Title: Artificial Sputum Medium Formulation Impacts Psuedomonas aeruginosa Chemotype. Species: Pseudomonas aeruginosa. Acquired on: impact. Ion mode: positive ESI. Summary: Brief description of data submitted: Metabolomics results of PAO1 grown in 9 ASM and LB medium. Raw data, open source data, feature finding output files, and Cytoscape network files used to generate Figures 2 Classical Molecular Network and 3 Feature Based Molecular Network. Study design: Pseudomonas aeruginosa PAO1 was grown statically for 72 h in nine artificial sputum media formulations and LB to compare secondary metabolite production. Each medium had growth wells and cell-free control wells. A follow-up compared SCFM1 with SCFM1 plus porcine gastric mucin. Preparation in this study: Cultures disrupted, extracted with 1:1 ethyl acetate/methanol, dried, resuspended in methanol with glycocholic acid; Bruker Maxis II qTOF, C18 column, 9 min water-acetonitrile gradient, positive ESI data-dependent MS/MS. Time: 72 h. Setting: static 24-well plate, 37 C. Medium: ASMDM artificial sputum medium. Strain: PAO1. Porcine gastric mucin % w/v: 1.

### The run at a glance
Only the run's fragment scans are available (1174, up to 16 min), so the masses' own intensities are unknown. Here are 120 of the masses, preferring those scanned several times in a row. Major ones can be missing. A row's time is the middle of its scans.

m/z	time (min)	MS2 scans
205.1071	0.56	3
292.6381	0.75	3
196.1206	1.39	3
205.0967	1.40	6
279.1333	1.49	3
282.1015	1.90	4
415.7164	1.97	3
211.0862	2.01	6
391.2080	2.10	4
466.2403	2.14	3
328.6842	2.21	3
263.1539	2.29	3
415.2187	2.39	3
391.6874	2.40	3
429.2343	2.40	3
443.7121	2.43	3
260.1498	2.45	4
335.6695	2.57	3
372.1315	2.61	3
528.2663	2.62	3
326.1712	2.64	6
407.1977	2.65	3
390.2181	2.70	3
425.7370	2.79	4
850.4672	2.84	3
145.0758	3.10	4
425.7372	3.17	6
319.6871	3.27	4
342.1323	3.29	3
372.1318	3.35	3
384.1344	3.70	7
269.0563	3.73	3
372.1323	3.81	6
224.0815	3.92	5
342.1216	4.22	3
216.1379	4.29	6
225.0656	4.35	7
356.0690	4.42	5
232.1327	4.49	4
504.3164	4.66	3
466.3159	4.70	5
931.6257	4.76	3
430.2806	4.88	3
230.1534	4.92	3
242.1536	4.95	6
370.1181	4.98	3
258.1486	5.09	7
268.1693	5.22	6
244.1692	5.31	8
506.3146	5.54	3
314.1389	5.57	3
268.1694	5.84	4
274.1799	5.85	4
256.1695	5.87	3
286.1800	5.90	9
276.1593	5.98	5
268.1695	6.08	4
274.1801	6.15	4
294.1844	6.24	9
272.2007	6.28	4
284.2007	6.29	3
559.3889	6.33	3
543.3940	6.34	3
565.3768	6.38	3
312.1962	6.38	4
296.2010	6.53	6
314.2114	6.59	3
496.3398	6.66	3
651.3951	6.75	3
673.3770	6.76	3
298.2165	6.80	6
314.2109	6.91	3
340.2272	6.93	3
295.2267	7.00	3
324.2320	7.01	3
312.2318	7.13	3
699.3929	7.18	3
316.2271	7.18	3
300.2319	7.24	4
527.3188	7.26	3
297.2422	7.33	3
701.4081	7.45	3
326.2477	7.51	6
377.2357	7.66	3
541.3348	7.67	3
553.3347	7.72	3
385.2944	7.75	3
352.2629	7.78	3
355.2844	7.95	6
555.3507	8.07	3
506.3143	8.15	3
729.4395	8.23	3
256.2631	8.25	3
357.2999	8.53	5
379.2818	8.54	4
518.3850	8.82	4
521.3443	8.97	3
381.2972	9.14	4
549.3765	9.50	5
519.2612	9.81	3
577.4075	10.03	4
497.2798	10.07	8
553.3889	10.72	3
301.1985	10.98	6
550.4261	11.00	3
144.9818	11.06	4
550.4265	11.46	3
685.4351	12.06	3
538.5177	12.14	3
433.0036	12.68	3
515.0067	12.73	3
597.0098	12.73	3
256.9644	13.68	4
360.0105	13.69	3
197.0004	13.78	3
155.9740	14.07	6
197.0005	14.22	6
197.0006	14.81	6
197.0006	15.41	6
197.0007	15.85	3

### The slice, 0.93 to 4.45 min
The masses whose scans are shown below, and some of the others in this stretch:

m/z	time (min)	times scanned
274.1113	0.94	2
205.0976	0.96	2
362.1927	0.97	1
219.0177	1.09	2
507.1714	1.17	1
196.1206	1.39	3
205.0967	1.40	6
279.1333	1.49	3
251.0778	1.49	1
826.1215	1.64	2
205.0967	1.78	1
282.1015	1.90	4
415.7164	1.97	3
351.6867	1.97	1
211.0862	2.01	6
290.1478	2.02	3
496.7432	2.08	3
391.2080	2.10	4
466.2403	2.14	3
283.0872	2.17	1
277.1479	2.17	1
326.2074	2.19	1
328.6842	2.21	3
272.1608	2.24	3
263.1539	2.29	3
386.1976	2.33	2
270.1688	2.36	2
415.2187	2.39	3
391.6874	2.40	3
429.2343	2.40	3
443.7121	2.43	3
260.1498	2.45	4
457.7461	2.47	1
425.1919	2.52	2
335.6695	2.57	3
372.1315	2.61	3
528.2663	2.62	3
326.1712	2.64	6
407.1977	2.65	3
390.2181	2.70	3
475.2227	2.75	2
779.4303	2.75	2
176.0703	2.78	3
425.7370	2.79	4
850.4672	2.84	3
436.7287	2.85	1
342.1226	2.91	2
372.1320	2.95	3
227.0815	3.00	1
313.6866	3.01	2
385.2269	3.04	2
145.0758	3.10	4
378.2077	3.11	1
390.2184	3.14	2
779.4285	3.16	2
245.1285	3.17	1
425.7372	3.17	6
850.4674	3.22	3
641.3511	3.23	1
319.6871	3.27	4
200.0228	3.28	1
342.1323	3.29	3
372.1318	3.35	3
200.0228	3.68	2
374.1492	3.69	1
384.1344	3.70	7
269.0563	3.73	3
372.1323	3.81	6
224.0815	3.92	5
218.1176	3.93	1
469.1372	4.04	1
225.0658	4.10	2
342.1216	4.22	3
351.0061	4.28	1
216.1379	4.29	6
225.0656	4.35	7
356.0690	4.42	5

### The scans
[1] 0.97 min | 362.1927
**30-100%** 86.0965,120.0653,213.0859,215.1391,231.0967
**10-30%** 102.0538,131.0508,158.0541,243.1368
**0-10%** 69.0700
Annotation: Ion C15H28N3O7+, likely [M+H]+ of C15H27N3O7; structure open. Confidence 0.95.
Peak assignments:
243.1368 C14H17N3O+•
231.0967 C9H15N2O5+ loss of C6H13NO2
215.1391 C10H19N2O3+ loss of C5H9NO4
213.0859 C9H13N2O4+ loss of C6H15NO3
120.0653 C4H10NO3+
102.0538 C4H8NO2+
86.0965 C5H12N+
69.0700 C5H9+

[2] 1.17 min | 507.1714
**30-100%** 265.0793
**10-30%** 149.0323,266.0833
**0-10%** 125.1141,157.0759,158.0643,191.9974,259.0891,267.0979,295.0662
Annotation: Ion formula C20H28N4NaO10+; adduct and structure open. Confidence 0.98.
Peak assignments:
265.0793 C10H14N2NaO5+
149.0323 C5H6N2NaO2+

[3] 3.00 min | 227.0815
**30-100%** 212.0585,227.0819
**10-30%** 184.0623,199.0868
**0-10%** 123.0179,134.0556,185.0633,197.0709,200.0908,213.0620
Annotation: Ion C13H11N2O2+, likely [M+H]+ of C13H10N2O2; structure open. Confidence 0.96.
Peak assignments:
227.0819 C13H11N2O2+ precursor
212.0585 C12H8N2O2+•
199.0868 C12H11N2O+ loss of CO
197.0709 C12H9N2O+ loss of CH2O
184.0623 C11H8N2O+•
123.0179 C5H3N2O2+ loss of C8H8
Structure candidates for C13H10N2O2 [M+H]+, most likely first:
6-Methoxyphenazin-1-ol, COc1cccc2nc3c(O)cccc3nc12: 0.38
9-methoxyphenazin-1-ol, COc1cccc2nc3cccc(O)c3nc12: 0.05
Cn1c2cccc(=O)c-2nc2cccc(O)c21 (in silico): 0.03
something else: 0.54

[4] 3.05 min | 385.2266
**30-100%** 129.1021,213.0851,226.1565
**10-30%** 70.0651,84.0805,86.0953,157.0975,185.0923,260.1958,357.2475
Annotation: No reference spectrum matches. No confident formula. Small ions: 129.1021 C6H13N2O+, 84.0805 C5H10N+, 70.0651 C4H8N+. Often a marker: 84.0805 (lysine or pipecolate immonium), 70.0651 (proline immonium); isomers are possible.

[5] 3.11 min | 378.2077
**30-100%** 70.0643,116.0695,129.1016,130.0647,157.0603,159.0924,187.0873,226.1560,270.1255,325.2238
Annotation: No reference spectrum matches. No confident formula. Small ions: 157.0603 C6H9N2O3+, 130.0647 C9H8N+. Often a marker: 130.0647 (indole methylene); isomers are possible.

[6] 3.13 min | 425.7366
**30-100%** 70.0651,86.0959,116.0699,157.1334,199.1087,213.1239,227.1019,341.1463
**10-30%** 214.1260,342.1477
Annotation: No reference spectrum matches. No confident formula. Small ions: 157.1334 C8H17N2O+, 116.0699 C5H10NO2+, 86.0959 C5H12N+, 70.0651 C4H8N+. Often a marker: 86.0959 (leucine or isoleucine immonium), 70.0651 (proline immonium); isomers are possible.

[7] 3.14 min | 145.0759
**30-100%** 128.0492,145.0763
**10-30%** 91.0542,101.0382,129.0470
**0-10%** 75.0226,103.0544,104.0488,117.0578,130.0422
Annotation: Tentatively 4-Aminoquinoline, Nc1ccnc2ccccc12 (C9H8N2, [M+H]+). Confidence 0.58. Likely class: Quinolines and derivatives.
Peak assignments:
145.0763 C9H9N2+ precursor
128.0492 C9H6N+ loss of NH3
104.0488 C7H6N+ loss of C2H3N
103.0544 C8H7+ loss of CH2N2
101.0382 C8H5+ loss of CH4N2
91.0542 C7H7+ loss of C2H2N2
Structure candidates for C9H8N2 [M+H]+, most likely first:
4-Aminoquinoline, Nc1ccnc2ccccc12: 0.58
2-aminoquinoline, Nc1ccc2ccccc2n1: 0.15
something else: 0.27

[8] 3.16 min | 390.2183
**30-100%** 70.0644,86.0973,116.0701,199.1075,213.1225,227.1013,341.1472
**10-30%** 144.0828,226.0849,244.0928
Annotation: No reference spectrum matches. No confident formula. Small ions: 116.0701 C5H10NO2+, 70.0644 C4H8N+. Often a marker: 70.0644 (proline immonium); isomers are possible.

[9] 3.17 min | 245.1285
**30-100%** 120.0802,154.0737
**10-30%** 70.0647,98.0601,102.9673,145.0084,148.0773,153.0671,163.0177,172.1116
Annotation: Ion formula C14H17N2O2+; adduct and structure open. Confidence 1.00.
Peak assignments:
172.1116 C12H14N+ loss of C2H3NO2
154.0737 C7H10N2O2+•
120.0802 C8H10N+ loss of C6H7NO2
98.0601 C5H8NO+ loss of C9H9NO
70.0647 C4H8N+ loss of C10H9NO2
Structure candidates, most likely first:
cyclo(L-Phe-D-Pro), O=C1NC(Cc2ccccc2)C(=O)N2CCCC12 as [M+H]+: 0.28
Prolylyphenylalanine, O=C(O)C(Cc1ccccc1)NC(=O)C1CCCN1 as [M+H-H2O]+: 0.07
something else: 0.65

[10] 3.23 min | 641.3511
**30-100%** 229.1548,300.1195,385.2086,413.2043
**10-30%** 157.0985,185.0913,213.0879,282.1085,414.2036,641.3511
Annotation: Ion C29H49N6O10+, likely [M+H]+ of C29H48N6O10; structure open. Confidence 0.76.
Peak assignments:
641.3511 C29H49N6O10+ precursor
414.2036 C24H30O6+•
413.2043 C20H31NO8+•
282.1085 C12H16N3O5+
229.1548 C11H21N2O3+
213.0879 C10H9N6+
185.0913 C8H13N2O3+

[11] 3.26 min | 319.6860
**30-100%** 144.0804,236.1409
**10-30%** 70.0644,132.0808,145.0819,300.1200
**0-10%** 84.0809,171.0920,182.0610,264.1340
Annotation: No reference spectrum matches. No confident formula. Small ions: 84.0809 C5H10N+, 70.0644 C4H8N+.

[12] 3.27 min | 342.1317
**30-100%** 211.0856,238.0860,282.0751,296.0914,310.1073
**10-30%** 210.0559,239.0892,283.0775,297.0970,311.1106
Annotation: Ion C19H20NO5+, likely [M+H]+ of C19H19NO5; structure open. A better scan would help confirm this. Confidence 0.74.
Peak assignments:
310.1073 C18H16NO4+ loss of CH4O
296.0914 C17H14NO4+ loss of C2H6O
282.0751 C16H12NO4+ loss of C3H8O
238.0860 C15H12NO2+ loss of C4H8O3
Structure candidates for C19H21NO6 [M+H-H2O]+, most likely first:
Oxodipine, CCOC(=O)C1=C(C)NC(C)=C(C(=O)OC)C1c1cccc2c1OCO2: 0.19
something else: 0.81

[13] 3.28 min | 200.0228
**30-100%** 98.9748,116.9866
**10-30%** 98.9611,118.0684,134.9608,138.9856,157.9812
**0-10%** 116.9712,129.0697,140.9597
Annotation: Reads as inorganic or metal-containing ion. A better scan would help confirm this. Confidence 0.78.

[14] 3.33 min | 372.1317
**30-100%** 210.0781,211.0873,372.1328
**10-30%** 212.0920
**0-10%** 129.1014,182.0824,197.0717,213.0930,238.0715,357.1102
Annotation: Tentative composition C20H17F3N3O+. A better scan would help confirm this.

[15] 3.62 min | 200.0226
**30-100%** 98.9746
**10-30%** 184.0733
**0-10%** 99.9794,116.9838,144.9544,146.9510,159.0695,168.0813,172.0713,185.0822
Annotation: Probably not a sample metabolite as such: calcium adduct ion, CaC6H10NO4+. Confidence 0.62.

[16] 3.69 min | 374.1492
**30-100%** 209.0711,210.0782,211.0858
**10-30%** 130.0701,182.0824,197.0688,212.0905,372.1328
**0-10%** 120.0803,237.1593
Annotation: Tentative composition C22H20N3O3+. Confidence 0.56.
Peak assignments:
211.0858 C13H11N2O+ loss of C9H9NO2
210.0782 C13H10N2O+•
209.0711 C13H9N2O+ loss of C9H11NO2
120.0803 C8H10N+

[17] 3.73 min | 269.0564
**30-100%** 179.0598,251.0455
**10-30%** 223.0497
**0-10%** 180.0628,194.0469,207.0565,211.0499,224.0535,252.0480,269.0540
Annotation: [M+H]+ of C14H8N2O4, probably Phenazine-1,6-dicarboxylic acid, O=C(O)c1cccc2nc3c(C(=O)O)cccc3nc12. Confidence 0.79.
Peak assignments:
269.0540 C14H9N2O4+ precursor
223.0497 C13H7N2O2+ loss of CH2O2
211.0499 C12H7N2O2+ loss of C2H2O2
179.0598 C12H7N2+ loss of C2H2O4
Structure candidates for C14H8N2O4 [M+H]+, most likely first:
Phenazine-1,6-dicarboxylic acid, O=C(O)c1cccc2nc3c(C(=O)O)cccc3nc12: 0.79
something else: 0.21

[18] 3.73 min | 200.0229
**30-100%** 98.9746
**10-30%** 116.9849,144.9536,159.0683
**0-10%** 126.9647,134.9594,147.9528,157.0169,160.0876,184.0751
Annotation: Reads as inorganic or metal-containing ion. Confidence 0.80.

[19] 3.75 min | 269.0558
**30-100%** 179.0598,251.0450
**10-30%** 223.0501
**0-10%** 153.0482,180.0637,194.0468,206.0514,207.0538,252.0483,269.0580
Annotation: [M+H]+ of C14H8N2O4, probably Phenazine-1,6-dicarboxylic acid, O=C(O)c1cccc2nc3c(C(=O)O)cccc3nc12. Confidence 0.79.
Peak assignments:
269.0580 C14H9N2O4+ precursor
223.0501 C13H7N2O2+ loss of CH2O2
179.0598 C12H7N2+ loss of C2H2O4
Structure candidates for C14H8N2O4 [M+H]+, most likely first:
Phenazine-1,6-dicarboxylic acid, O=C(O)c1cccc2nc3c(C(=O)O)cccc3nc12: 0.79
something else: 0.21

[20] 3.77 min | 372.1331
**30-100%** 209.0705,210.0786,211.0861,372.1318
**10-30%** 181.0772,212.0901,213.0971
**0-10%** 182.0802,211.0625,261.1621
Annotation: Tentatively O=C(Nc1cccc(C(F)(F)F)c1)c1ccccc1NCc1ccncc1 (C20H16F3N3O, [M+H]+). A better scan would help confirm this. Confidence 0.60.
Peak assignments:
372.1318 C20H17F3N3O+ precursor
211.0861 C13H11N2O+ loss of C7H6F3N
210.0786 C13H10N2O+•
209.0705 C13H9N2O+ loss of C7H8F3N
181.0772 C9H10FN2O+ loss of C11H7F2N
Structure candidates for C20H16F3N3O [M+H]+, most likely first:
O=C(Nc1cccc(C(F)(F)F)c1)c1ccccc1NCc1ccncc1: 0.60
something else: 0.40

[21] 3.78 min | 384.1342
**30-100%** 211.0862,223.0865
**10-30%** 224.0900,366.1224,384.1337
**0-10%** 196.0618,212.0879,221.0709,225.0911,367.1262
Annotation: Tentative composition C23H18N3O3+. A better scan would help confirm this. Confidence 0.73.
Peak assignments:
384.1337 C23H18N3O3+ precursor
366.1224 C23H16N3O2+ loss of H2O
223.0865 C14H11N2O+ loss of C9H7NO2
221.0709 C14H9N2O+ loss of C9H9NO2
211.0862 C13H11N2O+ loss of C10H7NO2

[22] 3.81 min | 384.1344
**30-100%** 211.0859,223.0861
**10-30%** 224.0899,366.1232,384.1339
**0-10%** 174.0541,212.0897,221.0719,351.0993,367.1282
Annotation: Tentative composition C23H18N3O3+. A better scan would help confirm this. Confidence 0.70.
Peak assignments:
384.1339 C23H18N3O3+ precursor
366.1232 C23H16N3O2+ loss of H2O
223.0861 C14H11N2O+ loss of C9H7NO2
211.0859 C13H11N2O+ loss of C10H7NO2

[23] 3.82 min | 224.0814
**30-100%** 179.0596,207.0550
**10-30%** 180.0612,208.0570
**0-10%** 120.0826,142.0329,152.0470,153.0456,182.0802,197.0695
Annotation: [M+H]+ of C13H9N3O, probably phenazine-1-carboxamide, NC(=O)c1cccc2nc3ccccc3nc12. Confidence 0.73. Likely class: Diazanaphthalenes. A better scan would help confirm this.
Peak assignments:
207.0550 C13H7N2O+ loss of NH3
179.0596 C12H7N2+ loss of CH3NO
Structure candidates for C13H9N3O [M+H]+, most likely first:
phenazine-1-carboxamide, NC(=O)c1cccc2nc3ccccc3nc12: 0.73
something else: 0.27

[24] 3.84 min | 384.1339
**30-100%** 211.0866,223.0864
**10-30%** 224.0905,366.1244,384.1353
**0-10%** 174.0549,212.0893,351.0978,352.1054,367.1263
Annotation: Tentative composition C23H18N3O3+. A better scan would help confirm this. Confidence 0.73.
Peak assignments:
384.1353 C23H18N3O3+ precursor
366.1244 C23H16N3O2+ loss of H2O
223.0864 C14H11N2O+ loss of C9H7NO2
211.0866 C13H11N2O+ loss of C10H7NO2

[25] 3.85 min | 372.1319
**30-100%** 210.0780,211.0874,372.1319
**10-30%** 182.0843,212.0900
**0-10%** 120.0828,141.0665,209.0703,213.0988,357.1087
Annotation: Tentative composition C20H17F3N3O+. A better scan would help confirm this.

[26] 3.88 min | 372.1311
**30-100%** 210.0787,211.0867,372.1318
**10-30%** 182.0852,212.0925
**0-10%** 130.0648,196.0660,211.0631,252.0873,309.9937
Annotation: Ion C20H17F3N3O+, likely [M+H]+ of C20H16F3N3O; structure open. A better scan would help confirm this. Confidence 0.71.
Peak assignments:
372.1318 C20H17F3N3O+ precursor
211.0867 C13H11N2O+ loss of C7H6F3N
210.0787 C13H10N2O+•
182.0852 C9H11FN2O+•
130.0648 C9H8N+
Structure candidates for C20H16F3N3O [M+H]+, most likely first:
O=C(Nc1cccc(C(F)(F)F)c1)c1ccccc1NCc1ccncc1: 0.29
something else: 0.71

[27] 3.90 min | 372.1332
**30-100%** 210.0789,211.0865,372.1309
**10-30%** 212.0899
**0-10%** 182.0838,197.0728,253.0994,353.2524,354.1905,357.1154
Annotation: Tentative composition C20H17F3N3O+. A better scan would help confirm this. Confidence 0.71.
Peak assignments:
372.1309 C20H17F3N3O+ precursor
211.0865 C13H11N2O+ loss of C7H6F3N
210.0789 C13H10N2O+•
Structure candidates for C20H16F3N3O [M+H]+, most likely first:
O=C(Nc1cccc(C(F)(F)F)c1)c1ccccc1NCc1ccncc1: 0.29
something else: 0.71

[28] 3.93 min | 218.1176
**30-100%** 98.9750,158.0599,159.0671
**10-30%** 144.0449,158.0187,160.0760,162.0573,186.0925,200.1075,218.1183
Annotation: Ion C13H16NO2+, likely [M+H]+ of C13H15NO2; structure open. A better scan would help confirm this. Confidence 0.91.
Peak assignments:
218.1183 C13H16NO2+ precursor
200.1075 C13H14NO+ loss of H2O
160.0760 C10H10NO+ loss of C3H6O
159.0671 C10H9NO+•
158.0599 C10H8NO+ loss of C3H8O
144.0449 C9H6NO+ loss of C4H10O
Structure candidates for C13H15NO2 [M+H]+, most likely first:
2-butyl-1-hydroxyquinolin-4-one, CCCCc1cc(=O)c2ccccc2n1O: 0.13
CC(C)Cc1cc(=O)c2ccccc2n1O (in silico): 0.05
something else: 0.82

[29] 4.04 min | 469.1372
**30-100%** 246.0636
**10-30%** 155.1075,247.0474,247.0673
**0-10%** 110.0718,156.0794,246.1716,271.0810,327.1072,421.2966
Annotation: [2M+Na]+ of C13H9N3O, probably phenazine-1-carboxamide, NC(=O)c1cccc2nc3ccccc3nc12. Another ion of the same compound would help confirm this. Confidence 0.88.
Peak assignments:
247.0474 C13H8N2NaO2+
246.0636 C13H9N3NaO+
156.0794 C11H10N+
110.0718 C5H8N3+

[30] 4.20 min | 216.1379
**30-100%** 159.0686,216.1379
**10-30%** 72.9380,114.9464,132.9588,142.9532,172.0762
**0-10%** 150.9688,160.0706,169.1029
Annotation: Ion formula C14H18NO+; adduct and structure open. A better scan would help confirm this.

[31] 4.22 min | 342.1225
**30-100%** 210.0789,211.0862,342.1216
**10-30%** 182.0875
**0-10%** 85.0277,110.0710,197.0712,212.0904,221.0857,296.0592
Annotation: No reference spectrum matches. Tentative formulas, best first: C13H20N5O4S+, score 0.17. Small ions: 110.0710 C5H8N3+, 85.0277 C4H5O2+.

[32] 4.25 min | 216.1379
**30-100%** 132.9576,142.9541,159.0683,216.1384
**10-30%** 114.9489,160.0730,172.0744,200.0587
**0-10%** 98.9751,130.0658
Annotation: Ion C14H18NO+, likely [M+H]+ of C14H17NO; structure open. A better scan would help confirm this. Confidence 0.91.
Peak assignments:
216.1384 C14H18NO+ precursor
172.0744 C11H10NO+ loss of C3H8
159.0683 C10H9NO+•
130.0658 C9H8N+ loss of C5H10O
Structure candidates for C14H17NO [M+H]+, most likely first:
Pseudane V, CCCCCc1cc(=O)c2ccccc2[nH]1: 0.40
2-isopentylquinoline-4-one, CC(C)CCc1cc(=O)c2ccccc2[nH]1: 0.07
something else: 0.53

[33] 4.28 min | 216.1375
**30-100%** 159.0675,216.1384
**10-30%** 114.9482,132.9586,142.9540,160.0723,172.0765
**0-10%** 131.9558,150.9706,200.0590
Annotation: Tentatively Pseudane V, CCCCCc1cc(=O)c2ccccc2[nH]1 (C14H17NO, [M+H]+). A better scan would help confirm this. Confidence 0.55.
Peak assignments:
216.1384 C14H18NO+ precursor
159.0675 C10H9NO+•
Structure candidates for C14H17NO [M+H]+, most likely first:
Pseudane V, CCCCCc1cc(=O)c2ccccc2[nH]1: 0.55
2-isopentylquinoline-4-one, CC(C)CCc1cc(=O)c2ccccc2[nH]1: 0.07
something else: 0.38

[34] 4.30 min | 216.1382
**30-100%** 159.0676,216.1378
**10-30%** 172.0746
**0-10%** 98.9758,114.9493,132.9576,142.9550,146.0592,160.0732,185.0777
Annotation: Tentatively Pseudane V, CCCCCc1cc(=O)c2ccccc2[nH]1 (C14H17NO, [M+H]+). Confidence 0.58.
Peak assignments:
216.1378 C14H18NO+ precursor
172.0746 C11H10NO+ loss of C3H8
159.0676 C10H9NO+•
Structure candidates for C14H17NO [M+H]+, most likely first:
Pseudane V, CCCCCc1cc(=O)c2ccccc2[nH]1: 0.58
2-isopentylquinoline-4-one, CC(C)CCc1cc(=O)c2ccccc2[nH]1: 0.08
something else: 0.34

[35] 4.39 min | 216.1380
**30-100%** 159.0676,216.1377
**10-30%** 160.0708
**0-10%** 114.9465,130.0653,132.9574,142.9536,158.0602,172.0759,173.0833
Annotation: Tentatively Pseudane V, CCCCCc1cc(=O)c2ccccc2[nH]1 (C14H17NO, [M+H]+). A better scan would help confirm this. Confidence 0.55.
Peak assignments:
216.1377 C14H18NO+ precursor
172.0759 C11H10NO+ loss of C3H8
159.0676 C10H9NO+•
Structure candidates for C14H17NO [M+H]+, most likely first:
Pseudane V, CCCCCc1cc(=O)c2ccccc2[nH]1: 0.55
2-isopentylquinoline-4-one, CC(C)CCc1cc(=O)c2ccccc2[nH]1: 0.07
something else: 0.38

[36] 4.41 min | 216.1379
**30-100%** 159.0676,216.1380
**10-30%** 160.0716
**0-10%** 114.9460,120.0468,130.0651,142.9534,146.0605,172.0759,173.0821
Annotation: Tentatively Pseudane V, CCCCCc1cc(=O)c2ccccc2[nH]1 (C14H17NO, [M+H]+). A better scan would help confirm this. Confidence 0.55.
Peak assignments:
216.1380 C14H18NO+ precursor
172.0759 C11H10NO+ loss of C3H8
159.0676 C10H9NO+•
130.0651 C9H8N+ loss of C5H10O
Structure candidates for C14H17NO [M+H]+, most likely first:
Pseudane V, CCCCCc1cc(=O)c2ccccc2[nH]1: 0.55
2-isopentylquinoline-4-one, CC(C)CCc1cc(=O)c2ccccc2[nH]1: 0.07
something else: 0.38

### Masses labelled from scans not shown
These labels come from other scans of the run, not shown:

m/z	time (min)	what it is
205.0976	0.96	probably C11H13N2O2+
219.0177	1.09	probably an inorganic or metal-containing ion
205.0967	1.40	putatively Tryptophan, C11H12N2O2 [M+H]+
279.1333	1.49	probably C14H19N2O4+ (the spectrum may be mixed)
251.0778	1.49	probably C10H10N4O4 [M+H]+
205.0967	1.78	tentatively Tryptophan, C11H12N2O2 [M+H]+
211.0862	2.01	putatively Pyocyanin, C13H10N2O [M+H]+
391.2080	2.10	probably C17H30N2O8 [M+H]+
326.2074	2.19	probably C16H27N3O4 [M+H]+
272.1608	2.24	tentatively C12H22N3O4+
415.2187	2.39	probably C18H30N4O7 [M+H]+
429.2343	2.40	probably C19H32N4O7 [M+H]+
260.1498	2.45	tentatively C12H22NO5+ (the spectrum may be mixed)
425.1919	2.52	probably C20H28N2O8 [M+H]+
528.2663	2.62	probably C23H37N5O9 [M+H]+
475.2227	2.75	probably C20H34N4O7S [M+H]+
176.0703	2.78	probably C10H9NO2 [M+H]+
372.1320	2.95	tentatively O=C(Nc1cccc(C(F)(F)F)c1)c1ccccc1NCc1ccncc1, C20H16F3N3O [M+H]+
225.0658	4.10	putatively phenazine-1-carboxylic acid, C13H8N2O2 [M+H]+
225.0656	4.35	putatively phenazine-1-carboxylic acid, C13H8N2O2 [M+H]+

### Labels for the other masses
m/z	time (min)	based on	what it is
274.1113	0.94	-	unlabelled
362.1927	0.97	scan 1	probably C15H27N3O7 [M+H]+
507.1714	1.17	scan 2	C20H28N4NaO10+
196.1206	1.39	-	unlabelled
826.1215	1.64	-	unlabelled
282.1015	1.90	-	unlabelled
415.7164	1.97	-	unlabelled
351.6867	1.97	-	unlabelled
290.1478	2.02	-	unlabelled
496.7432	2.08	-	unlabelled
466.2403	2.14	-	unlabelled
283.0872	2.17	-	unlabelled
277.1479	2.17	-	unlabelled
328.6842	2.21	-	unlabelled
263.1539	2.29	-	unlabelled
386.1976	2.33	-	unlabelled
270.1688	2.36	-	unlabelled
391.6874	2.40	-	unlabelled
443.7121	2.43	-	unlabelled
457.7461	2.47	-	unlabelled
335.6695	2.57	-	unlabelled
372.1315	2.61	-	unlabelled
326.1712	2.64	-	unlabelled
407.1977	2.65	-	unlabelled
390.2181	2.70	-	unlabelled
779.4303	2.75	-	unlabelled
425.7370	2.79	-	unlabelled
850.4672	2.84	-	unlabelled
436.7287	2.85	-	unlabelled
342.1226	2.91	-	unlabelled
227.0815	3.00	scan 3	probably C13H10N2O2 [M+H]+
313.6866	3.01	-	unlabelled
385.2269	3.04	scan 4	unlabelled
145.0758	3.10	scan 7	tentatively 4-Aminoquinoline, C9H8N2 [M+H]+
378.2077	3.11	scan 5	unlabelled
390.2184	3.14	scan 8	unlabelled
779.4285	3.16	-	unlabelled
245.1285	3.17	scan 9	C14H17N2O2+
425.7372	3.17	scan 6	unlabelled
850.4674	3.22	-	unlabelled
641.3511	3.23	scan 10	probably C29H48N6O10 [M+H]+
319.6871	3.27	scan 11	unlabelled
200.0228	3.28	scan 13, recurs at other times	probably an inorganic or metal-containing ion (perhaps background, or a peak's tail)
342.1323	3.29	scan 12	probably C19H19NO5 [M+H]+
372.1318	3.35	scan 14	tentatively C20H17F3N3O+
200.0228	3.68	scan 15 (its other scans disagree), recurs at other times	probably a calcium adduct ion (perhaps background, or a peak's tail)
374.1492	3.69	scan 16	tentatively C22H20N3O3+
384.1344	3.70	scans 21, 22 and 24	tentatively C23H18N3O3+
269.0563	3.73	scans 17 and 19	likely Phenazine-1,6-dicarboxylic acid, C14H8N2O4 [M+H]+
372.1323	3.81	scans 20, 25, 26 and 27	tentatively O=C(Nc1cccc(C(F)(F)F)c1)c1ccccc1NCc1ccncc1, C20H16F3N3O [M+H]+
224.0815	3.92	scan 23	likely phenazine-1-carboxamide, C13H9N3O [M+H]+
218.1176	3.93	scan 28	probably C13H15NO2 [M+H]+
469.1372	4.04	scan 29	likely phenazine-1-carboxamide, C13H9N3O [2M+Na]+
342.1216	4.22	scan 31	unlabelled
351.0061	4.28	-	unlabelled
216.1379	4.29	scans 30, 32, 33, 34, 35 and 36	tentatively Pseudane V, C14H17NO [M+H]+
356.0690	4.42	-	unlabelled